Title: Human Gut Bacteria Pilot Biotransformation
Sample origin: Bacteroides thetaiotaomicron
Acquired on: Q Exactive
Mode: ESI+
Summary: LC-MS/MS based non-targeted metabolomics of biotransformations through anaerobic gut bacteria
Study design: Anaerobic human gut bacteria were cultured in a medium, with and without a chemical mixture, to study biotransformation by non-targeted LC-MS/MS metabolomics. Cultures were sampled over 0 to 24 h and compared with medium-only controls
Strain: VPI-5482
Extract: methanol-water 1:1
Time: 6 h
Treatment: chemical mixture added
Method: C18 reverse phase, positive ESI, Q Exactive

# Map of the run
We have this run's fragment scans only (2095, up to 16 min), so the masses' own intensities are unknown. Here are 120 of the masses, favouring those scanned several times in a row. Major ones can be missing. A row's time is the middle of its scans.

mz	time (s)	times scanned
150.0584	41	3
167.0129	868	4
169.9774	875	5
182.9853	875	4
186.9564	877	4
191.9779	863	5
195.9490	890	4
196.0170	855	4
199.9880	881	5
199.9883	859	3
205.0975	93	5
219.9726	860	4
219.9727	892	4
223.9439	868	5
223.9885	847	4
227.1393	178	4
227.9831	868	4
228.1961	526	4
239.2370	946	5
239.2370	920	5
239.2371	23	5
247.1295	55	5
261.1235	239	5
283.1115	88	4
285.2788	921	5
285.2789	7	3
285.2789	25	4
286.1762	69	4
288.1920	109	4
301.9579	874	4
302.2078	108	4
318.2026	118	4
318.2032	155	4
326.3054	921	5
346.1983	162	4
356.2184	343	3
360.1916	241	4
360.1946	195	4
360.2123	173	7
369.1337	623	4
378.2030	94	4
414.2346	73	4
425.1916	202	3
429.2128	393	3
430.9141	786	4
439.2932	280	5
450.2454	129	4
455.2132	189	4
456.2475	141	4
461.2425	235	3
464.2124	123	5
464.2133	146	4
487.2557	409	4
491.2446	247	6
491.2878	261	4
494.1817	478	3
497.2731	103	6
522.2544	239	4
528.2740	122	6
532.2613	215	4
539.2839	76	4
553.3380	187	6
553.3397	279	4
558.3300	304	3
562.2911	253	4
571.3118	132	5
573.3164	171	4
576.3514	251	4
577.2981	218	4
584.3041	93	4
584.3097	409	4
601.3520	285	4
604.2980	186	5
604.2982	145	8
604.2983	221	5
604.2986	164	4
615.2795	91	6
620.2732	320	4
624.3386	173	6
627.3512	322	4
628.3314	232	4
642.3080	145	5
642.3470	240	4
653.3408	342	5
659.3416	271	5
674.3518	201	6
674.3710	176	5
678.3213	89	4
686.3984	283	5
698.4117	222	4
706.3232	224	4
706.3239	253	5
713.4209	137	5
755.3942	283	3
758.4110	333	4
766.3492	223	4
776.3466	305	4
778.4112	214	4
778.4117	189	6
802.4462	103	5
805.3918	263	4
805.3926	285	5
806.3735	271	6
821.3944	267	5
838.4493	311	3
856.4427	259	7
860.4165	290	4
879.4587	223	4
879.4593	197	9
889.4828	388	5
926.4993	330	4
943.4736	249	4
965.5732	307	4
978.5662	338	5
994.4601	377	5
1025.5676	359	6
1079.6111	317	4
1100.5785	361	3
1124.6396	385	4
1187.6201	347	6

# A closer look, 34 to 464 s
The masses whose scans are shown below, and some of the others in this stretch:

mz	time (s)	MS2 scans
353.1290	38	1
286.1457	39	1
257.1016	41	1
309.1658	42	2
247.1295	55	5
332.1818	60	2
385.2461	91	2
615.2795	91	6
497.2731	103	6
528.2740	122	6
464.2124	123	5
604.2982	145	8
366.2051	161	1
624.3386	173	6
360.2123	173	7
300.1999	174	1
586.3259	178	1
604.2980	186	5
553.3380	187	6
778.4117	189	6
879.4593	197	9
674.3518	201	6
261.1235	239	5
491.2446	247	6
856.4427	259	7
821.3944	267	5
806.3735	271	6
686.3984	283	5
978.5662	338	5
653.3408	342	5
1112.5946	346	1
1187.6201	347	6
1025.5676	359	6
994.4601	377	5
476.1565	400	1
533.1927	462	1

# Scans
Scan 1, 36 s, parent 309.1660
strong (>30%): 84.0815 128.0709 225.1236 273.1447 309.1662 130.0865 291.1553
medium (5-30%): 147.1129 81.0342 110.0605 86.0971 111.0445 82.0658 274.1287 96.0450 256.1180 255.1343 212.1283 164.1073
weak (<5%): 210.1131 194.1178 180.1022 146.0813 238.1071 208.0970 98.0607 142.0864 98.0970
C12H24N2O7, seen as [M+H]+. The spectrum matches fructosyl-lysine, NC(CCCCNCC(=O)C(O)C(O)C(O)CO)C(=O)O (MSI level 2).
Annotated peaks: m/z 81.0342 C5H5O+ | m/z 82.0658 C5H8N+ | m/z 84.0815 C5H10N+ | m/z 86.0971 C5H12N+ | m/z 96.0450 C5H6NO+ | m/z 98.0607 C5H8NO+ | m/z 98.0970 C6H12N+ | m/z 110.0605 C6H8NO+ | m/z 111.0445 C6H7O2+ | m/z 128.0709 C6H10NO2+ (C6H15NO5 lost) | m/z 130.0865 C6H12NO2+ (piece *CCCCC(N)C(=O)O) | m/z 146.0813 C6H12NO3+ (C6H13NO4 lost) | m/z 147.1129 C6H15N2O2+ (piece *NCCCCC(N)C(=O)O) | m/z 164.1073 C10H14NO+ | m/z 180.1022 C10H14NO2+ | m/z 194.1178 C11H16NO2+ | m/z 212.1283 C11H18NO3+ | m/z 225.1236 C11H17N2O3+ | m/z 255.1343 C12H19N2O4+ (3 H2O lost) | m/z 256.1180 C12H18NO5+ (2 H2O + NH3 lost) | m/z 273.1447 C12H21N2O5+ (2 H2O lost) | m/z 291.1553 C12H23N2O6+ (H2O lost) | m/z 309.1662 precursor

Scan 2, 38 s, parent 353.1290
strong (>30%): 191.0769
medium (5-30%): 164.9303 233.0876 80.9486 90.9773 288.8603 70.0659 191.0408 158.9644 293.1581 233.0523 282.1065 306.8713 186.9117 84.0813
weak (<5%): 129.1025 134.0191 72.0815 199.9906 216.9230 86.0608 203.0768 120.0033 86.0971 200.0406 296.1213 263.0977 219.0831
Appears at about the same time as scan 1, and together they fit one molecule, C12H24N2O7, as [M+H]+ there and [M+2Na-H]+ here. Without that clue: Precursor loses C6H10O5 to 191.0769. By mass alone: 84.0813 C5H10N+, 70.0659 C4H8N+. Formula: undetermined. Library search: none.

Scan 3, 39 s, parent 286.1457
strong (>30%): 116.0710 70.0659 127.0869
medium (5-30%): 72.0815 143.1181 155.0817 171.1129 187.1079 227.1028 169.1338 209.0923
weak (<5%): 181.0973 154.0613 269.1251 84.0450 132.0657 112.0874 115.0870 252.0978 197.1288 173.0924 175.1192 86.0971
By mass alone: 116.0710 C5H10NO2+, 72.0815 C4H10N+, 70.0659 C4H8N+. Often a marker: 70.0659 (proline immonium); isomers are possible. Formula: undetermined. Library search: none.

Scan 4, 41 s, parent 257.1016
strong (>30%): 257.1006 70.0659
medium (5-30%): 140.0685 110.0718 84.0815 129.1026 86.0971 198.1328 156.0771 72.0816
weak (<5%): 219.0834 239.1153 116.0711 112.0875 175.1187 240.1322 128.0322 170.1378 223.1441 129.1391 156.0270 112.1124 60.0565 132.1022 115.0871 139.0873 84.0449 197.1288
[M+Na]+ of C11H14N4O2; best candidate, uncertain: Cyclo(his-pro), O=C1C(Cc2cnc[nH]2)N=C(O)C2CCCN12. Likely class: Carboxylic acids and derivatives. Another ion of the same compound would help confirm this.
Annotated peaks: m/z 70.0659 C4H8N+ (C7H6N3NaO2 lost) | m/z 72.0816 C4H10N+ (C7H4N3NaO2 lost) | m/z 84.0449 C4H6NO+ (C7H8N3NaO lost) | m/z 84.0815 C5H10N+ (C6H4N3NaO2 lost) | m/z 86.0971 C5H12N+ (C6H2N3NaO2 lost) | m/z 110.0718 C5H8N3+ (C6H6NNaO2 lost) | m/z 112.0875 C5H10N3+ (C6H4NNaO2 lost) | m/z 115.0871 C5H11N2O+ (C6H3N2NaO lost) | m/z 116.0711 C5H10NO2+ (C6H4N3Na lost) | m/z 139.0873 C7H11N2O+ (C4H3N2NaO lost) | m/z 140.0685 C5H11NNaO2+ (C6H3N3 lost) | m/z 156.0771 C6H10N3O2+ (C5H4NNa lost) | m/z 257.1006 precursor

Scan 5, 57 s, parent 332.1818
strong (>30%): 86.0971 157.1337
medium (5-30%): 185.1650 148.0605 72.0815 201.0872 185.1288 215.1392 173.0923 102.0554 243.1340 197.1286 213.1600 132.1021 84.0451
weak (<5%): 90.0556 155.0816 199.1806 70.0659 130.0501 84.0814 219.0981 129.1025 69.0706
C14H26N3O6+; most likely C14H25N3O6 as [M+H]+. No structure assigned.
Ranked candidates for C14H25N3O6 [M+H]+: Glu-Ala-Ile, CCC(C)C(NC(=O)C(C)NC(=O)C(N)CCC(=O)O)C(=O)O 0.06 | Ala-Glu-Ile, CCC(C)C(NC(=O)C(CCC(=O)O)NC(=O)C(C)N)C(=O)O 0.05 | not listed 0.89
Annotated peaks: m/z 70.0659 C4H8N+ | m/z 72.0815 C4H10N+ | m/z 84.0451 C4H6NO+ | m/z 86.0971 C5H12N+ | m/z 90.0556 C3H8NO2+ | m/z 102.0554 C4H8NO2+ | m/z 130.0501 C5H8NO3+ | m/z 132.1021 C6H14NO2+ | m/z 148.0605 C5H10NO4+ (C9H16N2O2 lost) | m/z 155.0816 C7H11N2O2+ (C7H15NO4 lost) | m/z 157.1337 C8H17N2O+ (C6H9NO5 lost) | m/z 173.0923 C7H13N2O3+ (C7H13NO3 lost) | m/z 185.1288 C9H17N2O2+ (C5H9NO4 lost) | m/z 185.1650 C10H21N2O+ (C4H5NO5 lost) | m/z 197.1286 C10H17N2O2+ (C4H9NO4 lost) | m/z 199.1806 C11H23N2O+ (C3H3NO5 lost) | m/z 201.0872 C8H13N2O4+ (C6H13NO2 lost) | m/z 213.1600 C11H21N2O2+ (C3H5NO4 lost) | m/z 215.1392 C10H19N2O3+ (C4H7NO3 lost) | m/z 243.1340 C11H19N2O4+ (C3H7NO2 lost)

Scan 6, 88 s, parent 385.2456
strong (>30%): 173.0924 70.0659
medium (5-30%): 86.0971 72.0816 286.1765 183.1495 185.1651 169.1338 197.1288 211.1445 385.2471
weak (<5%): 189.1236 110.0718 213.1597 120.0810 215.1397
C18H33N4O5+; most likely C18H32N4O5 as [M+H]+. No structure assigned.
Annotated peaks: m/z 70.0659 C4H8N+ | m/z 72.0816 C4H10N+ | m/z 86.0971 C5H12N+ | m/z 169.1338 C9H17N2O+ | m/z 173.0924 C7H13N2O3+ | m/z 183.1495 C10H19N2O+ | m/z 185.1651 C10H21N2O+ | m/z 197.1288 C10H17N2O2+ (C8H16N2O3 lost) | m/z 211.1445 C11H19N2O2+ (C7H14N2O3 lost) | m/z 286.1765 C13H24N3O4+ (C5H9NO lost) | m/z 385.2471 precursor

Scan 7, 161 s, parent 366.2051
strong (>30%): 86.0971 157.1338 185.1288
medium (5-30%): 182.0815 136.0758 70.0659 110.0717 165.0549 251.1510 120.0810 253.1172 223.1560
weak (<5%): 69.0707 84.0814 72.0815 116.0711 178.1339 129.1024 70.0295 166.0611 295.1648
C18H28N3O5+; most likely C18H27N3O5 as [M+H]+. No structure assigned.
Ranked candidates for C18H27N3O5 [M+H]+: Ile-Ala-Tyr, CCC(C)C(N)C(=O)NC(C)C(=O)NC(Cc1ccc(O)cc1)C(=O)O 0.17 | Ala-Ile-Tyr, CCC(C)C(NC(=O)C(C)N)C(=O)NC(Cc1ccc(O)cc1)C(=O)O 0.10 | Leu-Ala-Tyr, CC(C)CC(N)C(=O)NC(C)C(=O)NC(Cc1ccc(O)cc1)C(=O)O 0.06 | not listed 0.67
Annotated peaks: m/z 69.0707 C5H9+ | m/z 70.0659 C4H8N+ | m/z 86.0971 C5H12N+ | m/z 110.0717 C5H8N3+ | m/z 120.0810 C8H10N+ | m/z 136.0758 C8H10NO+ | m/z 157.1338 C8H17N2O+ | m/z 165.0549 C9H9O3+ | m/z 182.0815 C9H12NO3+ (C9H16N2O2 lost) | m/z 185.1288 C9H17N2O2+ (C9H11NO3 lost)

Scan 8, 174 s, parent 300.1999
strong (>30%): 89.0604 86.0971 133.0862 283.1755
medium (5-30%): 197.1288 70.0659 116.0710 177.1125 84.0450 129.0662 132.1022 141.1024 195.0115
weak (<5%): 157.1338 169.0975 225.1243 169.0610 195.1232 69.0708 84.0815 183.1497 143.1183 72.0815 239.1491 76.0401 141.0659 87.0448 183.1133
By mass alone: 132.1022 C6H14NO2+, 116.0710 C5H10NO2+, 89.0604 C4H9O2+, 86.0971 C5H12N+, 84.0450 C4H6NO+, 70.0659 C4H8N+. Often a marker: 89.0604 (polyethylene glycol unit), 86.0971 (leucine or isoleucine immonium), 70.0659 (proline immonium); isomers are possible. Formula: undetermined. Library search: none.

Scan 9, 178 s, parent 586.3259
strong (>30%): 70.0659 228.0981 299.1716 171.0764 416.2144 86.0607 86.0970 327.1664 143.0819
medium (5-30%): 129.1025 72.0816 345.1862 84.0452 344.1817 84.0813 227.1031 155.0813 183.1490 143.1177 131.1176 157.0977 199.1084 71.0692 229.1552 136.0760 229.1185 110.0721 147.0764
By mass alone: 171.0764 C7H11N2O3+, 157.0977 C7H13N2O2+, 147.0764 C5H11N2O3+, 143.0819 C6H11N2O2+, 136.0760 C8H10NO+, 129.1025 C6H13N2O+, 86.0970 C5H12N+, 86.0607 C4H8NO+, 84.0813 C5H10N+, 84.0452 C4H6NO+, 72.0816 C4H10N+, 70.0659 C4H8N+. Often a marker: 86.0970 (leucine or isoleucine immonium), 70.0659 (proline immonium); isomers are possible. Formula: undetermined. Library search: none.

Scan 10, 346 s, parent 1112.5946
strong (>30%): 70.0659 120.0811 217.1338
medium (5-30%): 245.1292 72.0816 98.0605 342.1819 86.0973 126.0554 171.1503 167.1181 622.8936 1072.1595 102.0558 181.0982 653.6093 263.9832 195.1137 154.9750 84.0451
By mass alone: 171.1503 C9H19N2O+, 167.1181 C9H15N2O+, 126.0554 C6H8NO2+, 120.0811 C8H10N+, 102.0558 C4H8NO2+, 98.0605 C5H8NO+, 86.0973 C5H12N+, 84.0451 C4H6NO+, 72.0816 C4H10N+, 70.0659 C4H8N+. Often a marker: 120.0811 (phenylalanine immonium), 70.0659 (proline immonium); isomers are possible. Formula: undetermined. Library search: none.

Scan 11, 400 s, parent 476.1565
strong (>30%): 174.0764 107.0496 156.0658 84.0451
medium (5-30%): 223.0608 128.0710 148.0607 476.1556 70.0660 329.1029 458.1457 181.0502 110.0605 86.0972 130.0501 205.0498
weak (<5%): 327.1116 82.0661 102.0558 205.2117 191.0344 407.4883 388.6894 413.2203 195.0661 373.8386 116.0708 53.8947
Precursor loses H2O to 458.1457. Candidate ion formulas, none certain: C23H26NO10+ 0.84; C18H31NNaO10S+ 0.11. Assuming C23H26NO10+: peaks explained: 458.1457 C23H24NO9+, 329.1029 C18H17O6+, 223.0608 C11H11O5+, 205.0498 C11H9O4+, 181.0502 C9H9O4+, 174.0764 C7H12NO4+, 156.0658 C7H10NO3+, 148.0607 C5H10NO4+, 130.0501 C5H8NO3+, 128.0710 C6H10NO2+, 110.0605 C6H8NO+, 107.0496 C7H7O+, 102.0558 C4H8NO2+, 86.0972 C5H12N+, 84.0451 C4H6NO+, 82.0661 C5H8N+, 70.0660 C4H8N+. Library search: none.

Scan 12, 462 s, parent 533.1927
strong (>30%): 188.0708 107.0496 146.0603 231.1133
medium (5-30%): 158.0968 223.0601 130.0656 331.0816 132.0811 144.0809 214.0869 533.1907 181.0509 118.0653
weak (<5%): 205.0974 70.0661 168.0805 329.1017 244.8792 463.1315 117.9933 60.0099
C29H29N2O8+; most likely C29H28N2O8 as [M+H]+. No structure assigned.
Annotated peaks: m/z 107.0496 C7H7O+ | m/z 118.0653 C8H8N+ | m/z 130.0656 C9H8N+ | m/z 132.0811 C9H10N+ | m/z 144.0809 C10H10N+ | m/z 146.0603 C9H8NO+ | m/z 158.0968 C11H12N+ | m/z 181.0509 C9H9O4+ | m/z 188.0708 C11H10NO2+ | m/z 205.0974 C11H13N2O2+ | m/z 214.0869 C13H12NO2+ | m/z 223.0601 C11H11O5+ | m/z 231.1133 C13H15N2O2+ | m/z 331.0816 C17H15O7+ | m/z 533.1907 precursor

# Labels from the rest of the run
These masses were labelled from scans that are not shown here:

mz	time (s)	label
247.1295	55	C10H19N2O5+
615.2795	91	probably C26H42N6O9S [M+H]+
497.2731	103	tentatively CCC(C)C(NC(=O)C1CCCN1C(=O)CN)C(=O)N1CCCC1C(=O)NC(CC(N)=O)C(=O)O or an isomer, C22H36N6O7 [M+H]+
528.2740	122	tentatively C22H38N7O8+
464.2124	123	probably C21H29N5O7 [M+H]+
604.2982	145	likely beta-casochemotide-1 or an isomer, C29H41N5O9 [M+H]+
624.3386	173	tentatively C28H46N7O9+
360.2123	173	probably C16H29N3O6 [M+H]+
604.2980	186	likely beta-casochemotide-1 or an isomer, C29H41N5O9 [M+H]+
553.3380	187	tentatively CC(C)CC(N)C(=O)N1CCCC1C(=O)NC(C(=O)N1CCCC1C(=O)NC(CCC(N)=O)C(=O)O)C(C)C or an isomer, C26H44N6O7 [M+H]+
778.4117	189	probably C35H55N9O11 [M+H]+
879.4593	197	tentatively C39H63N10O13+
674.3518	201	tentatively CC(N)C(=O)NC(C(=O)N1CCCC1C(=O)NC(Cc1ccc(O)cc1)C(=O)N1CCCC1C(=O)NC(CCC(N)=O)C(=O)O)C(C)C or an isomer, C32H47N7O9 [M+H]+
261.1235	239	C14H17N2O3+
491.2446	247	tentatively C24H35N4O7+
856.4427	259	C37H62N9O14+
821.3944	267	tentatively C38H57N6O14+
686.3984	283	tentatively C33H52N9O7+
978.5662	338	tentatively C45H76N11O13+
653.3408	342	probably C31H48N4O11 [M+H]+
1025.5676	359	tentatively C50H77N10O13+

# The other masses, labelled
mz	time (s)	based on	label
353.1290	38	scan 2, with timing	probably [M+2Na-H]+ of the molecule that gives 309.1658 (putatively fructosyl-lysine)
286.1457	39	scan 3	no label
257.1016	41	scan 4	tentatively Cyclo(his-pro), C11H14N4O2 [M+Na]+
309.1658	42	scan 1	putatively fructosyl-lysine, C12H24N2O7 [M+H]+
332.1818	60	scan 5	probably C14H25N3O6 [M+H]+
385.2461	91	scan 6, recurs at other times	probably C18H32N4O5 [M+H]+ (perhaps background, or a peak's tail)
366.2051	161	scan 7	probably C18H27N3O5 [M+H]+
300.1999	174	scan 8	no label
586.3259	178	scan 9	no label
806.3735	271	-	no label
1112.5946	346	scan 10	no label
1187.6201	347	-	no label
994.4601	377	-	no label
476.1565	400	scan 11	no label
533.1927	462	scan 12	probably C29H28N2O8 [M+H]+

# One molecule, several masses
- At 42 s, 2 masses probably come from one molecule, putatively fructosyl-lysine (C12H24N2O7): 309.1658 [M+H]+ and 353.1290 [M+2Na-H]+.